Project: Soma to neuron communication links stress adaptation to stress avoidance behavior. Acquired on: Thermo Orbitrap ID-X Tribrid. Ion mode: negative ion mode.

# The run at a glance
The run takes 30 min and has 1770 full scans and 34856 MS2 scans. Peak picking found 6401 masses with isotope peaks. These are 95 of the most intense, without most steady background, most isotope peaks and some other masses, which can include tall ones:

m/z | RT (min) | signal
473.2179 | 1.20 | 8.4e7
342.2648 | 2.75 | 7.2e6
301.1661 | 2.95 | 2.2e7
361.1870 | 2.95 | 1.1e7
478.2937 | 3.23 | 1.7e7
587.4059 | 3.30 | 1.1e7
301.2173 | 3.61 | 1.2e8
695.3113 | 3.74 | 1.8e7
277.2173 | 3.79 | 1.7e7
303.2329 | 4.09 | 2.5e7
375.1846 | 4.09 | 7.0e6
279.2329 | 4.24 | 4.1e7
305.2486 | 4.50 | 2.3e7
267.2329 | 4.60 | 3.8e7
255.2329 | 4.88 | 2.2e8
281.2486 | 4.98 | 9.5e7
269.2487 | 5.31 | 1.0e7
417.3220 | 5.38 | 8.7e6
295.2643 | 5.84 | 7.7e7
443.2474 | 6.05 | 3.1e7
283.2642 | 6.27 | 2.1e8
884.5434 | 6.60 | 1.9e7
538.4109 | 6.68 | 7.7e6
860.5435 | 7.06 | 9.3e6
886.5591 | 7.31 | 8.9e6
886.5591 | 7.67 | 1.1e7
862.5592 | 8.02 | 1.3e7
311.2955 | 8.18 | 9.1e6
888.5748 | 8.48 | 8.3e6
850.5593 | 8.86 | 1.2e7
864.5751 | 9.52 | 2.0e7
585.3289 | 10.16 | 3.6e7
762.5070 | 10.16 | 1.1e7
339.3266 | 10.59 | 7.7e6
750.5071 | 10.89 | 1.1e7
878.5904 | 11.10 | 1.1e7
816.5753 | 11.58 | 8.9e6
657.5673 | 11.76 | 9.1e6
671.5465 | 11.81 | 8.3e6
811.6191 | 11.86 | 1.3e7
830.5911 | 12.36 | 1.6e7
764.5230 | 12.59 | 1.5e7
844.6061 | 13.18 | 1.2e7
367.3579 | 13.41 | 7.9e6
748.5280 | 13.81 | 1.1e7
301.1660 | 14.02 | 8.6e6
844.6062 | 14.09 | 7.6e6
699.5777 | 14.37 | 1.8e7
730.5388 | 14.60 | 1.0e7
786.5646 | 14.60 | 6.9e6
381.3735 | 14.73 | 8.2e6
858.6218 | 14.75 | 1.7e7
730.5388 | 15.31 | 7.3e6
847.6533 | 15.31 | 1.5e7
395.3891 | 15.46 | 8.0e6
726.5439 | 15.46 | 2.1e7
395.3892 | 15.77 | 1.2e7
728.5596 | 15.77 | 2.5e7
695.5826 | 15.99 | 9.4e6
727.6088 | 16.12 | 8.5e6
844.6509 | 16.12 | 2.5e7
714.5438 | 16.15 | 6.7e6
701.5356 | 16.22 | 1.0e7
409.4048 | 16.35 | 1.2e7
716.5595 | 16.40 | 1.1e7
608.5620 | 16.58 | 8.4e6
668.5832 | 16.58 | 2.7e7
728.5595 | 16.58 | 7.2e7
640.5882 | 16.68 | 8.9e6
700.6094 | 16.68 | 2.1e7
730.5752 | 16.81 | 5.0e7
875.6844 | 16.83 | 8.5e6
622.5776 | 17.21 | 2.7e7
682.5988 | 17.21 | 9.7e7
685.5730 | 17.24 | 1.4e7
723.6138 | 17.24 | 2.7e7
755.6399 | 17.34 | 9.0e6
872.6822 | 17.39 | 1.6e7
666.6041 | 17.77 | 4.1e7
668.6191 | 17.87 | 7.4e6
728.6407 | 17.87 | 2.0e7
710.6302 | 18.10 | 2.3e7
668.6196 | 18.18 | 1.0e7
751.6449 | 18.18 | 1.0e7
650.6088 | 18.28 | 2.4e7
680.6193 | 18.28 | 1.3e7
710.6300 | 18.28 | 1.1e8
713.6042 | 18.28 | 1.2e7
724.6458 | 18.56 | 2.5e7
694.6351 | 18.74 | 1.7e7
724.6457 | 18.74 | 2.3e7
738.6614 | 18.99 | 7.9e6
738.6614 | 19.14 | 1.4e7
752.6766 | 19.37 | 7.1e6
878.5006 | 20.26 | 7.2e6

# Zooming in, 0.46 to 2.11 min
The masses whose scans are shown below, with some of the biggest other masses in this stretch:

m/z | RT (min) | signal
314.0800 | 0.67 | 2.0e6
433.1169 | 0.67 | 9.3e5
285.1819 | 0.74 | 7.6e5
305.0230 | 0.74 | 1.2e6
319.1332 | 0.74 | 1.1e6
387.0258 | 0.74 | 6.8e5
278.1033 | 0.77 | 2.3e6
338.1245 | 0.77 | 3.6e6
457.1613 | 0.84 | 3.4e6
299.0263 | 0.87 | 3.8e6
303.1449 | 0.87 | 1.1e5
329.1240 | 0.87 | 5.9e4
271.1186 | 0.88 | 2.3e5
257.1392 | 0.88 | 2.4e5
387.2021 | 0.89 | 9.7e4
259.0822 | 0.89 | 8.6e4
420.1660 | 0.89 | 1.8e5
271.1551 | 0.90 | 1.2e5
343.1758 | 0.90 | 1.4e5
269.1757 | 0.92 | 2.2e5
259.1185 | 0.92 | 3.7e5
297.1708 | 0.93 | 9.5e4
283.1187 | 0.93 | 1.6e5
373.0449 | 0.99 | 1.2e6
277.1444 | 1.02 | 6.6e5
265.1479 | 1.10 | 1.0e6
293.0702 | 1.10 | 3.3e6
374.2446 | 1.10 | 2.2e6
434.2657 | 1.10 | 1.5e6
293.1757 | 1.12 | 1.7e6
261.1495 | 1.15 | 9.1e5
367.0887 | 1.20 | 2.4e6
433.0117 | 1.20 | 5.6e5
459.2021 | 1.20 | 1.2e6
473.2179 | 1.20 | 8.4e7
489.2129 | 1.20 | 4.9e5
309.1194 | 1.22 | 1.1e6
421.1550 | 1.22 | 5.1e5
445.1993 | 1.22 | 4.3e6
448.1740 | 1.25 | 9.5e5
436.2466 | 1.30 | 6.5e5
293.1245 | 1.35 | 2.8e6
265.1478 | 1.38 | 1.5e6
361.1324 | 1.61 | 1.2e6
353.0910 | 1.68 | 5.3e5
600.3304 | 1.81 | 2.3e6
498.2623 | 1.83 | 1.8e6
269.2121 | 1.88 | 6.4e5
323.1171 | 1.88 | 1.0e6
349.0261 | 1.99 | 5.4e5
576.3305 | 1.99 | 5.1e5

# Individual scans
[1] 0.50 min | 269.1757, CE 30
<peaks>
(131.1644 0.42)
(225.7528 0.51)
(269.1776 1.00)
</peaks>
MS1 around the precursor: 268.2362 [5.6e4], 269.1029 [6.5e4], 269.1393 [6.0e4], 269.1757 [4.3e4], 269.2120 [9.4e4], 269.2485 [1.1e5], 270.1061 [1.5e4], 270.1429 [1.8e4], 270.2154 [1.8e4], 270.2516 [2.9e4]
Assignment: Ion formula C15H25O4-; adduct and structure open. This scan alone may not settle the call. The spectrum may be mixed.

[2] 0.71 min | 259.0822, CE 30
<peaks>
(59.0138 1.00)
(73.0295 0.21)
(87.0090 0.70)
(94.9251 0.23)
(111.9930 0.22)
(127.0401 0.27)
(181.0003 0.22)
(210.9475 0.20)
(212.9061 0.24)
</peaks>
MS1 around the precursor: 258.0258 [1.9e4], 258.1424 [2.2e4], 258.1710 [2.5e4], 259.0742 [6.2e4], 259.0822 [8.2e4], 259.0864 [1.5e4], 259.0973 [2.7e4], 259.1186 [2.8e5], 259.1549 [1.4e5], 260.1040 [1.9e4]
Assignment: Ion formula C11H15O7-; adduct and structure open. (p = 0.99).
Fragment ions:
- m/z 59.0138 C2H3O2-
- m/z 73.0295 C3H5O2-
- m/z 87.0090 C3H3O3-
- m/z 127.0401 C6H7O3-

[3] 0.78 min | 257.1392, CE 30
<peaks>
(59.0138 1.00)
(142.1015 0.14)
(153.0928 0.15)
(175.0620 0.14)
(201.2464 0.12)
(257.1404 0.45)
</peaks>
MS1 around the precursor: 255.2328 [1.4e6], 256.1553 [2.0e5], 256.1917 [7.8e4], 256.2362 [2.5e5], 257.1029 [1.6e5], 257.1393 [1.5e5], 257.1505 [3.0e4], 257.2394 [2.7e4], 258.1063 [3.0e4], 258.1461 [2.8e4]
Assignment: Ion formula C13H21O5-; adduct and structure open. (p = 0.96).
Fragment ions:
- m/z 59.0138 C2H3O2-
- m/z 153.0928 C9H13O2-
- m/z 175.0620 C7H11O5-
- m/z 257.1404 C13H21O5- precursor

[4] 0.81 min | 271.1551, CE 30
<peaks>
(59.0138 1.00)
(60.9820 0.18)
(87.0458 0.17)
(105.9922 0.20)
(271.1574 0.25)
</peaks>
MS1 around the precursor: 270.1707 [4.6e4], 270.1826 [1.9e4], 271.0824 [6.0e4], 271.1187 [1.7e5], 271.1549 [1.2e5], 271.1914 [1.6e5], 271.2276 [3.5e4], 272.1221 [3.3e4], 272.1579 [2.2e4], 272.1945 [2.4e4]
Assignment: Ion formula probably C14H23O5-. (p = 0.72) The spectrum may be mixed.
Fragment ions:
- m/z 59.0138 C2H3O2-
- m/z 87.0458 C4H7O2-
- m/z 271.1574 C14H23O5- precursor

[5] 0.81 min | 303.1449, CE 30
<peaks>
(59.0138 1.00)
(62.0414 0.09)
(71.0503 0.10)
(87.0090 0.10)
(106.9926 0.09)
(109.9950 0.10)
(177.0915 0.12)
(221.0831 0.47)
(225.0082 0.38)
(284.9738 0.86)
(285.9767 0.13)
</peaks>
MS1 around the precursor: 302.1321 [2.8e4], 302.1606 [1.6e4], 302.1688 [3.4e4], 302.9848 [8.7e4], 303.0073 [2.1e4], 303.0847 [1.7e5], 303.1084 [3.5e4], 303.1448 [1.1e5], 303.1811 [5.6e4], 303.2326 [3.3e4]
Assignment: Ion formula C14H23O7-; adduct and structure open. This scan alone may not settle the call. The spectrum may be mixed.

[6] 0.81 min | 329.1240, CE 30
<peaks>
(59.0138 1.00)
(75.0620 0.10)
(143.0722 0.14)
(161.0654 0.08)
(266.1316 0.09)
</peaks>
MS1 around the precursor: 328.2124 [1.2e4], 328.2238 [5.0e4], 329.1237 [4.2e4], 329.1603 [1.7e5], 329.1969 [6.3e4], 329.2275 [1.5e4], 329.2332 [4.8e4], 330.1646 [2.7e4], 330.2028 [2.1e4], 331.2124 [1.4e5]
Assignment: Ion formula C15H21O8-; adduct and structure open. (p = 0.90).
Fragment ions:
- m/z 59.0138 C2H3O2-
- m/z 143.0722 C7H11O3-

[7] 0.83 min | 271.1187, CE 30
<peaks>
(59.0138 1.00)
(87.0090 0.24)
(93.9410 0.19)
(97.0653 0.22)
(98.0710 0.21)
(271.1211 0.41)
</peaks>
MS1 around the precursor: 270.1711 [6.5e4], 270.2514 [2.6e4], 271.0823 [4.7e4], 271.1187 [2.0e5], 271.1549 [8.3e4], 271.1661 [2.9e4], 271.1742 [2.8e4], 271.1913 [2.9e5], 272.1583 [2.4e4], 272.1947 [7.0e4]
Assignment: Ion formula probably C13H19O6-. (p = 0.88) The spectrum may be mixed.
Fragment ions:
- m/z 59.0138 C2H3O2-
- m/z 87.0090 C3H3O3-
- m/z 97.0653 C6H9O-
- m/z 271.1211 C13H19O6- precursor

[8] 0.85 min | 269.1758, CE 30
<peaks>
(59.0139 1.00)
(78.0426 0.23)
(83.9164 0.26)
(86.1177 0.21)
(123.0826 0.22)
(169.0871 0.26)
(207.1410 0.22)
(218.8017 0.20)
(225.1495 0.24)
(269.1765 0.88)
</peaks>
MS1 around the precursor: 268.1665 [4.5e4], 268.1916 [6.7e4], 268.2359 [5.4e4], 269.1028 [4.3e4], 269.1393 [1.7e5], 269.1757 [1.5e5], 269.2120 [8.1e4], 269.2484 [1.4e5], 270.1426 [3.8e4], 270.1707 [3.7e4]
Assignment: Ion formula probably C15H25O4-. (p = 0.65) The spectrum may be mixed.
Fragment ions:
- m/z 59.0139 C2H3O2-
- m/z 169.0871 C9H13O3-
- m/z 225.1495 C13H21O3-
- m/z 269.1765 C15H25O4- precursor

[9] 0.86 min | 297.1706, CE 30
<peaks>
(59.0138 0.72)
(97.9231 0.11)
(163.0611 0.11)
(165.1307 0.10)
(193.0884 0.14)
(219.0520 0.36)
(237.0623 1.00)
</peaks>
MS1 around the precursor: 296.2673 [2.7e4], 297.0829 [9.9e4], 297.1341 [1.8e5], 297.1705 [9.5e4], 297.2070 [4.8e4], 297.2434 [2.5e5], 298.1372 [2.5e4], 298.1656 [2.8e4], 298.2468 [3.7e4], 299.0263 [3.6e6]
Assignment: Ion formula C16H25O5-; adduct and structure open. This scan alone may not settle the call. The spectrum may be mixed.

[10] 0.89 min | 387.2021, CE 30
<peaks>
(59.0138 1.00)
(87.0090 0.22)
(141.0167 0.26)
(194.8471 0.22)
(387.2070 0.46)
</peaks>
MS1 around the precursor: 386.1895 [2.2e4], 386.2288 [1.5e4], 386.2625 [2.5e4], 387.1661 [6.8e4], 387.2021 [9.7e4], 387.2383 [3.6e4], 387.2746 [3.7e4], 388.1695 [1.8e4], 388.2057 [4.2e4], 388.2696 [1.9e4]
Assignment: Ion formula C19H31O8-; adduct and structure open. (p = 0.92).
Fragment ions:
- m/z 59.0138 C2H3O2-
- m/z 87.0090 C3H3O3-
- m/z 387.2070 C19H31O8- precursor

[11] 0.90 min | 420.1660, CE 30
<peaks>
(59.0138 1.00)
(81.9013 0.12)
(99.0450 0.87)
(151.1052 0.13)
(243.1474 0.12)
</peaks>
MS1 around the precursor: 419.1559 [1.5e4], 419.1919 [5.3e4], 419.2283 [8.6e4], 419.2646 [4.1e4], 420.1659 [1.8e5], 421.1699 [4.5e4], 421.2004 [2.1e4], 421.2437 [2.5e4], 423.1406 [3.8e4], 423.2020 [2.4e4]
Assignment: Ion formula probably C21H26NO8-. (p = 0.64).
Fragment ions:
- m/z 59.0138 C2H3O2-
- m/z 99.0450 C5H7O2-

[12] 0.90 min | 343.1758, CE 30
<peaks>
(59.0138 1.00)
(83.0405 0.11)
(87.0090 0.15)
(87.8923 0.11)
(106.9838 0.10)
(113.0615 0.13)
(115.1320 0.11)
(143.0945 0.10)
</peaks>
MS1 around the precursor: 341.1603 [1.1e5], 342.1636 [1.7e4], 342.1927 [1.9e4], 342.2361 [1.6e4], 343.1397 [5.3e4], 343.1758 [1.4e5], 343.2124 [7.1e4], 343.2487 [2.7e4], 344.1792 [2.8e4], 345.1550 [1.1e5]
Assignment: Ion formula C17H27O7-; adduct and structure open. (p = 0.98).
Fragment ions:
- m/z 59.0138 C2H3O2-
- m/z 87.0090 C3H3O3-
- m/z 113.0615 C6H9O2-

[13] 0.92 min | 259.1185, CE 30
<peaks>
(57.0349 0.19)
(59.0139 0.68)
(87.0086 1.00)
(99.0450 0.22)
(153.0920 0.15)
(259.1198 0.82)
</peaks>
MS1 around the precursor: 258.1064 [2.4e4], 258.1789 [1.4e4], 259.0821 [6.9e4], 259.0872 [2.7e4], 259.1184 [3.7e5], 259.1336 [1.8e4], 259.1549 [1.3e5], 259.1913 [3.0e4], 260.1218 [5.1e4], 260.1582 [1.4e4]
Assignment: Ion formula C12H19O6-; adduct and structure open. (p = 0.99).
Fragment ions:
- m/z 57.0349 C3H5O-
- m/z 59.0139 C2H3O2-
- m/z 87.0086 C3H3O3-
- m/z 99.0450 C5H7O2-
- m/z 153.0920 C9H13O2-
- m/z 259.1198 C12H19O6- precursor

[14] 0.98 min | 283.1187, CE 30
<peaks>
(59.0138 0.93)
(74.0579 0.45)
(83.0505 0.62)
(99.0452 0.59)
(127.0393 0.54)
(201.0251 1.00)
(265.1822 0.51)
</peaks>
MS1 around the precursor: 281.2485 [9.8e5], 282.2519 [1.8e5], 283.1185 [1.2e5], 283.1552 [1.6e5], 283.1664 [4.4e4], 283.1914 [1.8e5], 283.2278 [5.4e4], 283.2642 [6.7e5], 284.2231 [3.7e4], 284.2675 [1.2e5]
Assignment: Ion formula C14H19O6-; adduct and structure open. This ion alone may not settle the call. (p = 0.93) The spectrum may be mixed.
Fragment ions:
- m/z 59.0138 C2H3O2-
- m/z 83.0505 C5H7O-
- m/z 99.0452 C5H7O2-
- m/z 127.0393 C6H7O3-

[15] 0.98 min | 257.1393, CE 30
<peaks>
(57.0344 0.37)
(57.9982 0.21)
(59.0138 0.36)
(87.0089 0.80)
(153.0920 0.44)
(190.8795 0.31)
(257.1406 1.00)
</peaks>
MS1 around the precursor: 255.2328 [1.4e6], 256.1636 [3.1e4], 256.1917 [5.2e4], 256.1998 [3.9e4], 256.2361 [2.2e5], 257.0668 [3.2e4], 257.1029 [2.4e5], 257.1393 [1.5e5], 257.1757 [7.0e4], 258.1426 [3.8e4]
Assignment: Ion formula C13H21O5-; adduct and structure open. (p = 0.99).
Fragment ions:
- m/z 57.0344 C3H5O-
- m/z 59.0138 C2H3O2-
- m/z 87.0089 C3H3O3-
- m/z 153.0920 C9H13O2-
- m/z 257.1406 C13H21O5- precursor

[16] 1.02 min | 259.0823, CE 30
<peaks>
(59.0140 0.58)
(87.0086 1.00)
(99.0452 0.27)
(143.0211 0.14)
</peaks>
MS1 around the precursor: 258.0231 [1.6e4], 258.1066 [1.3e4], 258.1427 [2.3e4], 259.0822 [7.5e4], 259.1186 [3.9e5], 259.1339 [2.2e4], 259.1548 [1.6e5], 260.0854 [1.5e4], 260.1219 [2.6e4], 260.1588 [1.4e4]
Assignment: Ion formula C11H15O7-; adduct and structure open. (p = 0.99).
Fragment ions:
- m/z 59.0140 C2H3O2-
- m/z 87.0086 C3H3O3-
- m/z 99.0452 C5H7O2-

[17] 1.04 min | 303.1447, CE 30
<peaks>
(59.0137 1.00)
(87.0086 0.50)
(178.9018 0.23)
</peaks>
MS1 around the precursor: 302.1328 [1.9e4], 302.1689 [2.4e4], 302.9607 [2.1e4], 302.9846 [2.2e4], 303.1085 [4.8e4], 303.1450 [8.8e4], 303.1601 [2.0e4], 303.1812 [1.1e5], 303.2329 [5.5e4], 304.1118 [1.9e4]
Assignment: Ion formula C14H23O7-; adduct and structure open. (p = 0.91).
Fragment ions:
- m/z 59.0137 C2H3O2-
- m/z 87.0086 C3H3O3-

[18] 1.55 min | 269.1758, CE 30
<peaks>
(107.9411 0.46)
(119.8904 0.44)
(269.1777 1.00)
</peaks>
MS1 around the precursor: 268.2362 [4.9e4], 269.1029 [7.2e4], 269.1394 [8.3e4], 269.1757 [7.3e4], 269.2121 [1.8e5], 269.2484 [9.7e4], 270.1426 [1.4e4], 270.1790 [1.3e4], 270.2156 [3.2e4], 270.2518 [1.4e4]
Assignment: Ion formula C15H25O4-; adduct and structure open. This scan alone may not settle the call. The spectrum may be mixed.

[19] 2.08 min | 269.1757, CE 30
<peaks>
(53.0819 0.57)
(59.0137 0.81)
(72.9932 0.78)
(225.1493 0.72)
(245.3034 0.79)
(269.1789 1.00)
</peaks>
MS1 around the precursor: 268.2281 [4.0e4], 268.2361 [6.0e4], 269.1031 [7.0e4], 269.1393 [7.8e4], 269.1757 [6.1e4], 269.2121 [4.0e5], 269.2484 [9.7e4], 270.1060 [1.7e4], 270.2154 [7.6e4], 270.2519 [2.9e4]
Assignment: Ion formula C15H25O4-; adduct and structure open. (p = 0.93).
Fragment ions:
- m/z 59.0137 C2H3O2-
- m/z 72.9932 C2HO3-
- m/z 225.1493 C13H21O3-
- m/z 269.1789 C15H25O4- precursor

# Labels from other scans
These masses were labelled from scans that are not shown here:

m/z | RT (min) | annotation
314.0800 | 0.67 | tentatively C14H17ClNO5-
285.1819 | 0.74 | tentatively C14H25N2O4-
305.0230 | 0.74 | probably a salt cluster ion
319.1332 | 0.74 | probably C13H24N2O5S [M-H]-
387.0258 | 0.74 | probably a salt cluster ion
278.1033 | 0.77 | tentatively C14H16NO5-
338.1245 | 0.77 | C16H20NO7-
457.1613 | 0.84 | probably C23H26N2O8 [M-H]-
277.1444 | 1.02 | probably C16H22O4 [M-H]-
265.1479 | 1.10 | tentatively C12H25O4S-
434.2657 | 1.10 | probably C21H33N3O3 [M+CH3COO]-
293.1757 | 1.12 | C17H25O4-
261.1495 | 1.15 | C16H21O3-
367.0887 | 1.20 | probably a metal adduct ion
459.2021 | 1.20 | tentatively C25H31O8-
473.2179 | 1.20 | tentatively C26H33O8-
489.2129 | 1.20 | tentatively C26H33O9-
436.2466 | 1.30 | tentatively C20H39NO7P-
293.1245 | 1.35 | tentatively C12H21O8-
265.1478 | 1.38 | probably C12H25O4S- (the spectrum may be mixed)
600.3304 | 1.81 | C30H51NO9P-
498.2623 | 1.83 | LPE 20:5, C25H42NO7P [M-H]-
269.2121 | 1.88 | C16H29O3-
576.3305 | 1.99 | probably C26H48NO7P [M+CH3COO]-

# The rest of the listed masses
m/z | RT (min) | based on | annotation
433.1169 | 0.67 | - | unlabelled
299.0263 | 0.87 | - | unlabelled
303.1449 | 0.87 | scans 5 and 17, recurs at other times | probably C14H23O7- (the spectrum may be mixed) (perhaps background, or a peak's tail)
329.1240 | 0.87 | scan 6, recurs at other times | C15H21O8- (perhaps background, or a peak's tail)
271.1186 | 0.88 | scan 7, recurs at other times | tentatively C13H19O6- (the spectrum may be mixed) (perhaps background, or a peak's tail)
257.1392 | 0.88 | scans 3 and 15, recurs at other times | C13H21O5- (perhaps background, or a peak's tail)
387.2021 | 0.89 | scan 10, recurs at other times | C19H31O8- (perhaps background, or a peak's tail)
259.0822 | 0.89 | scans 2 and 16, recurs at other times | C11H15O7- (perhaps background, or a peak's tail)
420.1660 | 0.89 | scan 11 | tentatively C21H26NO8-
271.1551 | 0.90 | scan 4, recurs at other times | tentatively C14H23O5- (the spectrum may be mixed) (perhaps background, or a peak's tail)
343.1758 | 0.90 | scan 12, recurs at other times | C17H27O7- (perhaps background, or a peak's tail)
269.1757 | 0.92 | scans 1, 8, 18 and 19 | probably C15H25O4- (the spectrum may be mixed)
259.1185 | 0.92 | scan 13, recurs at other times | C12H19O6- (perhaps background, or a peak's tail)
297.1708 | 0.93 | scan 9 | probably C16H25O5- (the spectrum may be mixed)
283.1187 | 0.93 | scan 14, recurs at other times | probably C14H19O6- (the spectrum may be mixed) (perhaps background, or a peak's tail)
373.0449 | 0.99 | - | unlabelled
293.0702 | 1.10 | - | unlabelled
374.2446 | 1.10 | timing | probably [M-H]- of the molecule that gives 434.2657 (C21H33N3O3)
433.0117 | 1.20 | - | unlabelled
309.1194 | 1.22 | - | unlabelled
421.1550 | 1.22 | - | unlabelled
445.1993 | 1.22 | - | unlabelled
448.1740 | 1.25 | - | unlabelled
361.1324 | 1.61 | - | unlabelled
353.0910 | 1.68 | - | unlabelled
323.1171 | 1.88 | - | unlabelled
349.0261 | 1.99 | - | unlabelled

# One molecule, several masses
- At 1.10 min, 2 masses probably come from one molecule, C21H33N3O3: 434.2657 [M+CH3COO]- and 374.2446 [M-H]-.